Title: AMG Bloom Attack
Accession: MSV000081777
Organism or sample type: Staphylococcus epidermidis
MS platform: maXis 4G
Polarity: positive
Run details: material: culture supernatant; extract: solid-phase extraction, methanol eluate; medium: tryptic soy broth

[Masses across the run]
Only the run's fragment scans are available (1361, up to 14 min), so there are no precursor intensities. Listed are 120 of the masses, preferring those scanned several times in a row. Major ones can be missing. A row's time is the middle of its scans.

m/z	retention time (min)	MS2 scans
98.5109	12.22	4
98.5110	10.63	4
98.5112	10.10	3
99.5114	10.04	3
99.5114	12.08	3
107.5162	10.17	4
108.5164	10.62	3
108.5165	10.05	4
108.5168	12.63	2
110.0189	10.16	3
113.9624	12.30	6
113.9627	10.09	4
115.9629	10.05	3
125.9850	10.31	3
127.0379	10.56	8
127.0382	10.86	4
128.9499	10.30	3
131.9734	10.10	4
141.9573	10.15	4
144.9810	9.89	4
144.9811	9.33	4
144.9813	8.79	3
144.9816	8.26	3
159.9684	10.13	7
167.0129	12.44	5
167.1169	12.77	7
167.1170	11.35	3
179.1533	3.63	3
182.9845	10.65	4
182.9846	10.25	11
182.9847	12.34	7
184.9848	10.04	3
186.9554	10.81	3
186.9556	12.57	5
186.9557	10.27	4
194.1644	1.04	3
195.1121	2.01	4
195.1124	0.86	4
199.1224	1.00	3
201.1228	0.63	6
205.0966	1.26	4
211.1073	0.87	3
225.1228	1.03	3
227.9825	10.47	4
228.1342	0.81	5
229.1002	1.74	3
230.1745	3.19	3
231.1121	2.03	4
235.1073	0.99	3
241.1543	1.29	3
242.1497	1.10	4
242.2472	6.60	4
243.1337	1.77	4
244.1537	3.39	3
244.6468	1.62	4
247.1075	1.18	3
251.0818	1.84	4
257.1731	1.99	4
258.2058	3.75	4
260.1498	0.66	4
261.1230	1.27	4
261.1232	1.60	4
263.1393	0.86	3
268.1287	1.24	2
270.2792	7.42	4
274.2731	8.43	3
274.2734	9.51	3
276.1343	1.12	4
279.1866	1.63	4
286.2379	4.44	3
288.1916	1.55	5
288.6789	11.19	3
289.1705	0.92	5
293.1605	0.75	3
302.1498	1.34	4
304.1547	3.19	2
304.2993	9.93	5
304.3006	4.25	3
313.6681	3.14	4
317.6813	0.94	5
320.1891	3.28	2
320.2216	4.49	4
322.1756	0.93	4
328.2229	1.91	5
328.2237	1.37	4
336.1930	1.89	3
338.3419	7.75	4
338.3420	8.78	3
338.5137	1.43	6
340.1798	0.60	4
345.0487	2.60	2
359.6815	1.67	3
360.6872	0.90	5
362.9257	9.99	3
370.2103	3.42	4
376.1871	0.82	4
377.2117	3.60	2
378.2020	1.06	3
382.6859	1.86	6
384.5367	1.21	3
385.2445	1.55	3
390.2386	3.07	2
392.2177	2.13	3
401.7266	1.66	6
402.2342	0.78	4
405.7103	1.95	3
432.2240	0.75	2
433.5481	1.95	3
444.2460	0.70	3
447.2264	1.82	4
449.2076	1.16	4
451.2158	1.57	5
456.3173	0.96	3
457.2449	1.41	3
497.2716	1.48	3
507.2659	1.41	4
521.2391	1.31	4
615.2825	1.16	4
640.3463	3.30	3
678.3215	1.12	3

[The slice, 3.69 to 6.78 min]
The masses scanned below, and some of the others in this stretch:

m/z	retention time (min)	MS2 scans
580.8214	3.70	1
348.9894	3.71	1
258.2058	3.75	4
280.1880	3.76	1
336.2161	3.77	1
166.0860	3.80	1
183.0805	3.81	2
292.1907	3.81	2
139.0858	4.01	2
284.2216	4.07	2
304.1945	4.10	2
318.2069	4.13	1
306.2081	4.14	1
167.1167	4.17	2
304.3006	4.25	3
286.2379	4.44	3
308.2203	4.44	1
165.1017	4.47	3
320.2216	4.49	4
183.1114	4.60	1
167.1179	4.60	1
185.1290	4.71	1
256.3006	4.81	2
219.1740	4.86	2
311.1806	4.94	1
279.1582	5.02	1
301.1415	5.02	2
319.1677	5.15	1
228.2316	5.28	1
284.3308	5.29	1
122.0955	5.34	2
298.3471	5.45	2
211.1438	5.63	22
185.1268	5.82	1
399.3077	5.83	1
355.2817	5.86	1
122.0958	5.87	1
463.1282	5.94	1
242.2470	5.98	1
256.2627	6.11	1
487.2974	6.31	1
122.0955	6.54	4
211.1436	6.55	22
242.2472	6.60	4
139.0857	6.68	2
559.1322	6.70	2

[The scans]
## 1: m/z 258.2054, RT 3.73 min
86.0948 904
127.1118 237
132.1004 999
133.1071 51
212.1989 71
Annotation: Ion C14H28NO3+, likely [M+H]+ of C14H27NO3; structure open.
Annotated peaks: 86.0948 C5H12N+ loss of C9H16O3; 127.1118 C8H15O+ loss of C6H13NO2; 132.1004 C6H14NO2+ loss of C8H14O; 212.1989 C13H26NO+ loss of CH2O2
Structure candidates for C14H27NO3 [M+H]+, most likely first: Leu-C8:0, CCCCCCCC(=O)NC(CC(C)C)C(=O)O, p=0.14; 3-methyl-2-(octanoylamino)pentanoic acid, CCCCCCCC(=O)NC(C(=O)O)C(C)CC (in silico), p=0.06; not listed, p=0.80

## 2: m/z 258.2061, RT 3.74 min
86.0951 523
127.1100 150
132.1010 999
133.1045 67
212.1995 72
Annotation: Ion C14H28NO3+, likely [M+H]+ of C14H27NO3; structure open. Likely class: Carboxylic acids and derivatives.
Annotated peaks: 86.0951 C5H12N+ loss of C9H16O3; 127.1100 C8H15O+ loss of C6H13NO2; 132.1010 C6H14NO2+ loss of C8H14O; 212.1995 C13H26NO+ loss of CH2O2
Structure candidates for C14H27NO3 [M+H]+, most likely first: Leu-C8:0, CCCCCCCC(=O)NC(CC(C)C)C(=O)O, p=0.14; 3-methyl-2-(octanoylamino)pentanoic acid, CCCCCCCC(=O)NC(C(=O)O)C(C)CC (in silico), p=0.06; not listed, p=0.80

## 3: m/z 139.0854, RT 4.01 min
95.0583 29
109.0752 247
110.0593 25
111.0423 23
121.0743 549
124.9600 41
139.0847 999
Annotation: Ion C7H11N2O+, likely [M+H]+ of C7H10N2O; structure open.
Annotated peaks: 95.0583 C5H7N2+ loss of C2H4O; 109.0752 C6H9N2+ loss of CH2O; 110.0593 C6H8NO+ loss of CH3N; 121.0743 C7H9N2+ loss of H2O; 139.0847 C7H11N2O+ precursor
Structure candidates for C7H10N2O [M+H]+, most likely first: 2-(3-methylpyrazin-2-yl)ethanol, Cc1nccnc1CCO, p=0.23; 2-(6-methylpyrazin-2-yl)ethanol, Cc1cncc(CCO)n1, p=0.21; 2-(5-methylpyrazin-2-yl)ethanol, Cc1cnc(CCO)cn1, p=0.05; 3-(2-methyl-1H-imidazol-5-yl)prop-2-en-1-ol, Cc1ncc(C=CCO)[nH]1, p=0.03; not listed, p=0.48

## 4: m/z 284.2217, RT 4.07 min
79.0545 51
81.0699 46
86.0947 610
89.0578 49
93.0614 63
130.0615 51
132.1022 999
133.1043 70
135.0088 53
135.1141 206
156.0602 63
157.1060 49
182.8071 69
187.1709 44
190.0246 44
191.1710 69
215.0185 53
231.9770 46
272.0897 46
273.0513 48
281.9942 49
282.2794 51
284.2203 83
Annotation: Ion C16H30NO3+, likely [M+H]+ of C16H29NO3; structure open.
Annotated peaks: 79.0545 C6H7+; 81.0699 C6H9+; 86.0947 C5H12N+ loss of C11H18O3; 132.1022 C6H14NO2+ loss of C10H16O; 284.2203 C16H30NO3+ precursor

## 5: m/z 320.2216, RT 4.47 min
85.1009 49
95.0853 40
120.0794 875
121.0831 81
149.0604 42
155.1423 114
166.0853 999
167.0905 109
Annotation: Putatively Phe-C10:0 (C19H29NO3, [M+H]+): CCCCCCCCCC(=O)NC(Cc1ccccc1)C(=O)O.
Annotated peaks: 85.1009 C6H13+; 95.0853 C7H11+; 120.0794 C8H10N+ phenylalanine immonium; 155.1423 C10H19O+ (piece *C(=O)CCCCCCCCC); 166.0853 C9H12NO2+ (piece *NC(Cc1ccccc1)C(=O)O)

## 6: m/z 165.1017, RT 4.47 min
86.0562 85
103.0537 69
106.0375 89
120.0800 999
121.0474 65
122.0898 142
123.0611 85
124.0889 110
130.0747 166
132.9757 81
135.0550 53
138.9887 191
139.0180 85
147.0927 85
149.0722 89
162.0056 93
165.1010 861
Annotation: Ion C9H13N2O+, likely [M+H]+ of C9H12N2O; structure open.
Annotated peaks: 103.0537 C8H7+ loss of CH6N2O; 120.0800 C8H10N+ loss of CH3NO; 135.0550 C7H7N2O+ loss of C2H6; 165.1010 C9H13N2O+ precursor
Structure candidates for C9H12N2O [M+H]+, most likely first: NC(=O)C(N)Cc1ccccc1, p=0.21; 2-amino-2-phenylpropanamide, CC(N)(C(N)=O)c1ccccc1, p=0.04; not listed, p=0.75

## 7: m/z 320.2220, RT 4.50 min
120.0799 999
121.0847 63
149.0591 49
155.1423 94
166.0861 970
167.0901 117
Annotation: Neutral formula C19H29NO3 ([M+H]+); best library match Phe-C10:0, SMILES CCCCCCCCCC(=O)NC(Cc1ccccc1)C(=O)O.
Annotated peaks: 120.0799 C8H10N+ phenylalanine immonium; 149.0591 C9H9O2+ (piece *C(Cc1ccccc1)C(=O)O); 155.1423 C10H19O+ (piece *C(=O)CCCCCCCCC); 166.0861 C9H12NO2+ (piece *NC(Cc1ccccc1)C(=O)O)

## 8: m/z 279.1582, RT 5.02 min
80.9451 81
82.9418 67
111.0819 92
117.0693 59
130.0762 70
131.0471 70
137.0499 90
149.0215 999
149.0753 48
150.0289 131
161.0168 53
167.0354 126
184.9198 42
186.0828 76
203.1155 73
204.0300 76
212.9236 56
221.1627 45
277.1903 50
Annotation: Ion C16H23O4+, likely [M+H]+ of C16H22O4; structure open.
Annotated peaks: 117.0693 C9H9+ loss of C7H14O4; 131.0471 C9H7O+ loss of C7H16O3; 149.0215 C8H5O3+ loss of C8H18O

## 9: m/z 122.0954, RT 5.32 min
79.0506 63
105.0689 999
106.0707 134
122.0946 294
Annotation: Composition C8H12N+; not identified further.
Annotated peaks: 105.0689 C8H9+ loss of NH3; 122.0946 C8H12N+ precursor

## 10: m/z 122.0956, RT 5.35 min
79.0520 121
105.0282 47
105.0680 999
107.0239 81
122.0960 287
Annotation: Composition C8H12N+; not identified further.
Annotated peaks: 79.0520 C6H7+ loss of C2H5N; 105.0680 C8H9+ loss of NH3; 122.0960 C8H12N+ precursor

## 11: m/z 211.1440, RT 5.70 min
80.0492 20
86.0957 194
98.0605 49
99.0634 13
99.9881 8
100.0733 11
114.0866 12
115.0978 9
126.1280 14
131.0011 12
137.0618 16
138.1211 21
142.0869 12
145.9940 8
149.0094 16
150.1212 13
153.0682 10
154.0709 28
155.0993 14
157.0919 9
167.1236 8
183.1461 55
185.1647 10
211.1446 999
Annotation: Composition C11H19N2O2+; not identified further.
Annotated peaks: 80.0492 C5H6N+ loss of C6H13NO2; 86.0957 C5H12N+ loss of C6H7NO2; 98.0605 C5H8NO+ loss of C6H11NO; 100.0733 C5H10NO+ loss of C6H9NO; 126.1280 C8H16N+ loss of C3H3NO2; 142.0869 C7H12NO2+ loss of C4H7N; 183.1461 C10H19N2O+ loss of CO; 211.1446 C11H19N2O2+ precursor
Structure candidates for C11H18N2O2 [M+H]+, most likely first: Cyclo(proline-leucine), CC(C)CC1NC(=O)C2CCCN2C1=O, p=0.06; CCCCC1NC(=O)C2CCCN2C1=O, p=0.04; not listed, p=0.90

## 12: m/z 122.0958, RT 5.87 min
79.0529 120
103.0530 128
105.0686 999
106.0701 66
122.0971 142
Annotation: Composition C8H12N+; not identified further.
Annotated peaks: 79.0529 C6H7+ loss of C2H5N; 105.0686 C8H9+ loss of NH3; 122.0971 C8H12N+ precursor

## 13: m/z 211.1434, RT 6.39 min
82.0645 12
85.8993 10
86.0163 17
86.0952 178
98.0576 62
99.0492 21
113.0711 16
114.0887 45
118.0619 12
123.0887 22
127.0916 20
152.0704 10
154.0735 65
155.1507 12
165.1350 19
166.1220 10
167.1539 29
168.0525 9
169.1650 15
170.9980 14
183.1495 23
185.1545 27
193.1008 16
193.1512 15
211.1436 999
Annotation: Composition C11H19N2O2+; not identified further.
Annotated peaks: 82.0645 C5H8N+ loss of C6H11NO2; 86.0952 C5H12N+ loss of C6H7NO2; 113.0711 C5H9N2O+ loss of C6H10O; 152.0704 C8H10NO2+ loss of C3H9N; 166.1220 C10H16NO+ loss of CH3NO; 167.1539 C10H19N2+ loss of CO2; 183.1495 C10H19N2O+ loss of CO; 211.1436 C11H19N2O2+ precursor
Structure candidates for C11H18N2O2 [M+H]+, most likely first: Cyclo(proline-leucine), CC(C)CC1NC(=O)C2CCCN2C1=O, p=0.24; CCCCC1NC(=O)C2CCCN2C1=O, p=0.13; not listed, p=0.63

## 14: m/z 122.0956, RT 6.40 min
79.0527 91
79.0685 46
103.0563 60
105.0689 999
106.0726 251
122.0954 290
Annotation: Composition C8H12N+; not identified further.
Annotated peaks: 79.0527 C6H7+ loss of C2H5N; 105.0689 C8H9+ loss of NH3; 122.0954 C8H12N+ precursor

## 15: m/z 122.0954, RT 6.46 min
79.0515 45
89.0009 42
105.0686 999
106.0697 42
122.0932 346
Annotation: Composition C8H12N+; not identified further.
Annotated peaks: 105.0686 C8H9+ loss of NH3

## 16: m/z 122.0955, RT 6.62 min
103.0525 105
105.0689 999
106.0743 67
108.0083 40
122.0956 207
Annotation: Composition C8H12N+; not identified further.
Annotated peaks: 105.0689 C8H9+ loss of NH3; 122.0956 C8H12N+ precursor

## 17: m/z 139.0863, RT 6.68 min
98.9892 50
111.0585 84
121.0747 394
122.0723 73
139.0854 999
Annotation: Ion C7H11N2O+, likely [M+H]+ of C7H10N2O; structure open.
Annotated peaks: 121.0747 C7H9N2+ loss of H2O; 139.0854 C7H11N2O+ precursor
Structure candidates for C7H10N2O [M+H]+, most likely first: (5-cyclopropyl-1H-imidazol-2-yl)methanol, OCc1ncc(C2CC2)[nH]1, p=0.10; 3-methyl-6,7-dihydro-5H-pyrrolo[1,2-a]imidazol-7-ol, Cc1cnc2n1CCC2O, p=0.05; (4-amino-5-methyl-3-pyridinyl)methanol, Cc1cncc(CO)c1N, p=0.05; 5,6,7,8-tetrahydroimidazo[1,2-a]pyridin-7-ol, OC1CCn2ccnc2C1, p=0.03; not listed, p=0.77

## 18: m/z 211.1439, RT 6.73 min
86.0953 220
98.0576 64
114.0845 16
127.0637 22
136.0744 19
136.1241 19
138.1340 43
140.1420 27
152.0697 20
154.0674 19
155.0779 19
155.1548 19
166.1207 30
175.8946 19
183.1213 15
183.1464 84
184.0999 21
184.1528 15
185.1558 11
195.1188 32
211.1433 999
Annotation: Composition C11H19N2O2+; not identified further.
Annotated peaks: 86.0953 C5H12N+ loss of C6H7NO2; 136.0744 C8H10NO+ loss of C3H9NO; 140.1420 C9H18N+ loss of C2HNO2; 152.0697 C8H10NO2+ loss of C3H9N; 155.1548 C9H19N2+ loss of C2O2; 166.1207 C10H16NO+ loss of CH3NO; 183.1464 C10H19N2O+ loss of CO; 211.1433 C11H19N2O2+ precursor
Structure candidates for C11H18N2O2 [M+H]+, most likely first: Cyclo(proline-leucine), CC(C)CC1NC(=O)C2CCCN2C1=O, p=0.10; CCCCC1NC(=O)C2CCCN2C1=O, p=0.05; not listed, p=0.85

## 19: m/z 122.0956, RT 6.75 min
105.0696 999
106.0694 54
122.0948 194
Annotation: Composition C8H12N+; not identified further.
Annotated peaks: 105.0696 C8H9+ loss of NH3; 122.0948 C8H12N+ precursor

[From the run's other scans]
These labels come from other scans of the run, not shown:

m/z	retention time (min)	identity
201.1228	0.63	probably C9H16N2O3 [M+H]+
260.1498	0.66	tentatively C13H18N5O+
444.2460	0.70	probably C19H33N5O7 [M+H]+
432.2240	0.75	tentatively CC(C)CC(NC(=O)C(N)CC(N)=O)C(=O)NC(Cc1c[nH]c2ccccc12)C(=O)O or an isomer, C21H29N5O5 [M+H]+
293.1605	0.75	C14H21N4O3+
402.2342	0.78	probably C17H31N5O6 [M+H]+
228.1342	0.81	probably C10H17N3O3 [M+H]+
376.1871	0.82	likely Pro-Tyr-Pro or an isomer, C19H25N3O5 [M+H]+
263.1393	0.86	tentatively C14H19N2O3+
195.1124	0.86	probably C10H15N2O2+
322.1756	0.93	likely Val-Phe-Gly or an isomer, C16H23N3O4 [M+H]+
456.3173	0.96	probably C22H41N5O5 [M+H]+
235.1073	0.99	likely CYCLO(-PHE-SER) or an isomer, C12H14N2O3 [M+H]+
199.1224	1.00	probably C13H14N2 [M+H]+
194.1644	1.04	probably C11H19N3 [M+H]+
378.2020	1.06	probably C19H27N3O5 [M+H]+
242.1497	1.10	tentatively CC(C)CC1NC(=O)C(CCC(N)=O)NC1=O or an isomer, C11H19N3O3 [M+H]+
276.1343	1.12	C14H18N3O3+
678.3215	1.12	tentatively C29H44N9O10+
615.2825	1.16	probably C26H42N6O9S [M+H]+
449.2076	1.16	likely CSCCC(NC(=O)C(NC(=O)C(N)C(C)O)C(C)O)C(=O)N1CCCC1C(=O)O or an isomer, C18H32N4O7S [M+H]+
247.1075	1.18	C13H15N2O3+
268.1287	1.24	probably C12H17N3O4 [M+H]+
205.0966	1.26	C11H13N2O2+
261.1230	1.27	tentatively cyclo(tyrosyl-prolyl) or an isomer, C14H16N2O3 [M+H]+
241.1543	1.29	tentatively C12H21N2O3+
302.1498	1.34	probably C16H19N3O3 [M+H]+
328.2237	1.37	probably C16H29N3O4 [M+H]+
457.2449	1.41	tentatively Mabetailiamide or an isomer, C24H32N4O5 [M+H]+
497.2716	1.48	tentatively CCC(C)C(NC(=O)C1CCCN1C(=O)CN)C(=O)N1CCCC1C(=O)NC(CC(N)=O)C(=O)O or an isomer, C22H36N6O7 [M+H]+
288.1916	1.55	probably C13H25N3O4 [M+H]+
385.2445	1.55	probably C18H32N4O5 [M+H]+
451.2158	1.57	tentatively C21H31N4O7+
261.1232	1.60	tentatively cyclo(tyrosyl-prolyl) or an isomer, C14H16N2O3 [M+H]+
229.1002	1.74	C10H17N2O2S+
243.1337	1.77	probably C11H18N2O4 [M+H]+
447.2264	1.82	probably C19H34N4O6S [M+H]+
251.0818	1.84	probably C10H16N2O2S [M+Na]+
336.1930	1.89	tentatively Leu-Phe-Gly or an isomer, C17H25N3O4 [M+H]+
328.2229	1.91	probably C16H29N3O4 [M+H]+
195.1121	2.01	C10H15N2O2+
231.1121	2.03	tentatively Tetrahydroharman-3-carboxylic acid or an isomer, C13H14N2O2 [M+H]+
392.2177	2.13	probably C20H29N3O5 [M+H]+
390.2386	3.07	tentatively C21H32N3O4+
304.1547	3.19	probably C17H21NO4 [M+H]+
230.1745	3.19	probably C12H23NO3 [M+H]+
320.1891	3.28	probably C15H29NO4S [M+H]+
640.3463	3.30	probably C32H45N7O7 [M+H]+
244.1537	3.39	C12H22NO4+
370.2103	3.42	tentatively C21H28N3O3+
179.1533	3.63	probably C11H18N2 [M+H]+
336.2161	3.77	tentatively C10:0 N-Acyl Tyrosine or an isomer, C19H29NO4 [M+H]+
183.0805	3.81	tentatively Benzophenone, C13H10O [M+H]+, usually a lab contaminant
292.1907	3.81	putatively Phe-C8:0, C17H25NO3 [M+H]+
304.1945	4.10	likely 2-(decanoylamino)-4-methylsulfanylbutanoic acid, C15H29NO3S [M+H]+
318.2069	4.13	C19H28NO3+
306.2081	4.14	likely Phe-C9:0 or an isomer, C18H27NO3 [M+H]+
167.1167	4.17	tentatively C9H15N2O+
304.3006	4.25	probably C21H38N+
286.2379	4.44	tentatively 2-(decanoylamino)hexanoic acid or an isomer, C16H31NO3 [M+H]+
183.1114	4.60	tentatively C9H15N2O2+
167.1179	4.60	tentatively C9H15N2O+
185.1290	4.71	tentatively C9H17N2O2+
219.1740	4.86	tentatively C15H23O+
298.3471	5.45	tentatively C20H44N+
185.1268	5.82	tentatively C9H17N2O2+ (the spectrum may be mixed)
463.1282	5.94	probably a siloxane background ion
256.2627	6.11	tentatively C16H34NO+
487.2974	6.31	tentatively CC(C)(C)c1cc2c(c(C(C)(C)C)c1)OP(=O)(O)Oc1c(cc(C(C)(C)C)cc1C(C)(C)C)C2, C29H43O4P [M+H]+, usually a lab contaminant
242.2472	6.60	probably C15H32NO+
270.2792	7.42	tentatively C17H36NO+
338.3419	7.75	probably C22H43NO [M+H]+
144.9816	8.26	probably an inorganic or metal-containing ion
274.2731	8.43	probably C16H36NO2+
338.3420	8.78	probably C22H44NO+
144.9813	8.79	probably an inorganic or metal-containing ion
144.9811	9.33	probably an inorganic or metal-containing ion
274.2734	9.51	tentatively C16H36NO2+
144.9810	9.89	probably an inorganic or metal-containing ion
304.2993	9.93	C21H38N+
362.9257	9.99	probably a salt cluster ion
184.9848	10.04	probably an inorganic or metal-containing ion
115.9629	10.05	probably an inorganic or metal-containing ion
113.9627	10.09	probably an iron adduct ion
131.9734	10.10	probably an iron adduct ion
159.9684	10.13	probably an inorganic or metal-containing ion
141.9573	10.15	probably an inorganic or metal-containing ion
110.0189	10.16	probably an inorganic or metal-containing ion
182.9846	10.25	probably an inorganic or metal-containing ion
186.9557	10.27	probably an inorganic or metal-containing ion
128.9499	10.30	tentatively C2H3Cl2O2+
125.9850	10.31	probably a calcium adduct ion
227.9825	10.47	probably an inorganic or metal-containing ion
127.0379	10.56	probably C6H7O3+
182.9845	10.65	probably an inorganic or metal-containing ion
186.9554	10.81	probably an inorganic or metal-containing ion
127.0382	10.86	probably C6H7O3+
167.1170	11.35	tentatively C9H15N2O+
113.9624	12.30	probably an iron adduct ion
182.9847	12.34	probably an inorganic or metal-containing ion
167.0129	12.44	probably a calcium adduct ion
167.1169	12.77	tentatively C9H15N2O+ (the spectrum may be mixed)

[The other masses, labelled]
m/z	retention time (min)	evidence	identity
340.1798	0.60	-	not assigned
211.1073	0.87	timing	probably [M+H-NH3]+ of the molecule that gives 228.1342 (C10H17N3O3)
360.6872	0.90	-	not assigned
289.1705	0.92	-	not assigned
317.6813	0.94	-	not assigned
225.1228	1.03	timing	probably [M+H-NH3]+ of the molecule that gives 242.1497 (tentatively CC(C)CC1NC(=O)C(CCC(N)=O)NC1=O or an isomer)
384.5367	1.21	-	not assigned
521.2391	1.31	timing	probably [2M+H]+ of the molecule that gives 261.1230 (tentatively cyclo(tyrosyl-prolyl) or an isomer)
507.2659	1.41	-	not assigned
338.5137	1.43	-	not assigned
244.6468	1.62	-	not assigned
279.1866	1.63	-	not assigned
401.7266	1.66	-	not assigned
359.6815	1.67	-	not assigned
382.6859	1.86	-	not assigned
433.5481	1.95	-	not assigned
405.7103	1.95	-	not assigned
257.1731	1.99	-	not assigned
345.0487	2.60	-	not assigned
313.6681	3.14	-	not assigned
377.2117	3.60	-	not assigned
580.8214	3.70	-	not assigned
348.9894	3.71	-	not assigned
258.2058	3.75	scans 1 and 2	probably C14H27NO3 [M+H]+
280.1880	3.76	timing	probably [M+Na]+ of the molecule that gives 258.2058 (C14H27NO3)
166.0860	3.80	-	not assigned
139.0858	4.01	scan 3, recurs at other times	probably C7H10N2O [M+H]+ (perhaps background, or a peak's tail)
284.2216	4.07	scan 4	probably C16H29NO3 [M+H]+
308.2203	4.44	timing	probably [M+Na]+ of the molecule that gives 286.2379 (tentatively 2-(decanoylamino)hexanoic acid or an isomer)
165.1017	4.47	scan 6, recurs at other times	probably C9H12N2O [M+H]+ (perhaps background, or a peak's tail)
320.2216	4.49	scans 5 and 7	putatively Phe-C10:0, C19H29NO3 [M+H]+
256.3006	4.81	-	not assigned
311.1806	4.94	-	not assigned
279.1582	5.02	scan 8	probably C16H22O4 [M+H]+
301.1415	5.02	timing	probably [M+Na]+ of the molecule that gives 279.1582 (C16H22O4)
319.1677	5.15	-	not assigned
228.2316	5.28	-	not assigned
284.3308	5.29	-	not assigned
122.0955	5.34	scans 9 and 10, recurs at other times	C8H12N+ (perhaps background, or a peak's tail)
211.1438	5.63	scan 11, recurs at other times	C11H19N2O2+ (perhaps background, or a peak's tail)
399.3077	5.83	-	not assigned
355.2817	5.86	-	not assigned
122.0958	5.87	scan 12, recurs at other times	C8H12N+ (perhaps background, or a peak's tail)
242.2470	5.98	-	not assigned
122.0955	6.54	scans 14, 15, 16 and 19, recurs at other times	C8H12N+ (perhaps background, or a peak's tail)
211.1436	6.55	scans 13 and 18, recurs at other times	C11H19N2O2+ (perhaps background, or a peak's tail)
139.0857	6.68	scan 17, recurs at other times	probably C7H10N2O [M+H]+ (perhaps background, or a peak's tail)
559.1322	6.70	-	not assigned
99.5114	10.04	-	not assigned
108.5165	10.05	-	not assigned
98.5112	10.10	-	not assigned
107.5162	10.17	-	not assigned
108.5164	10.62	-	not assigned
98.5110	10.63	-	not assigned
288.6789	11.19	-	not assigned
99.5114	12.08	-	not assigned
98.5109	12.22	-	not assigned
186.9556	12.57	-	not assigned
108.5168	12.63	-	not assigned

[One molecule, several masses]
- At 0.81 min, 2 masses probably come from one molecule, C10H17N3O3: 228.1342 [M+H]+ and 211.1073 [M+H-NH3]+.
- At 1.10 min, 2 masses probably come from one molecule, tentatively CC(C)CC1NC(=O)C(CCC(N)=O)NC1=O or an isomer (C11H19N3O3): 242.1497 [M+H]+ and 225.1228 [M+H-NH3]+.
- At 1.27 min, 2 masses probably come from one molecule, tentatively cyclo(tyrosyl-prolyl) or an isomer (C14H16N2O3): 261.1230 [M+H]+ and 521.2391 [2M+H]+.
- At 3.75 min, 2 masses probably come from one molecule, C14H27NO3: 258.2058 [M+H]+ and 280.1880 [M+Na]+.
- At 4.44 min, 2 masses probably come from one molecule, tentatively 2-(decanoylamino)hexanoic acid or an isomer (C16H31NO3): 286.2379 [M+H]+ and 308.2203 [M+Na]+.
- At 5.02 min, 2 masses probably come from one molecule, C16H22O4: 279.1582 [M+H]+ and 301.1415 [M+Na]+.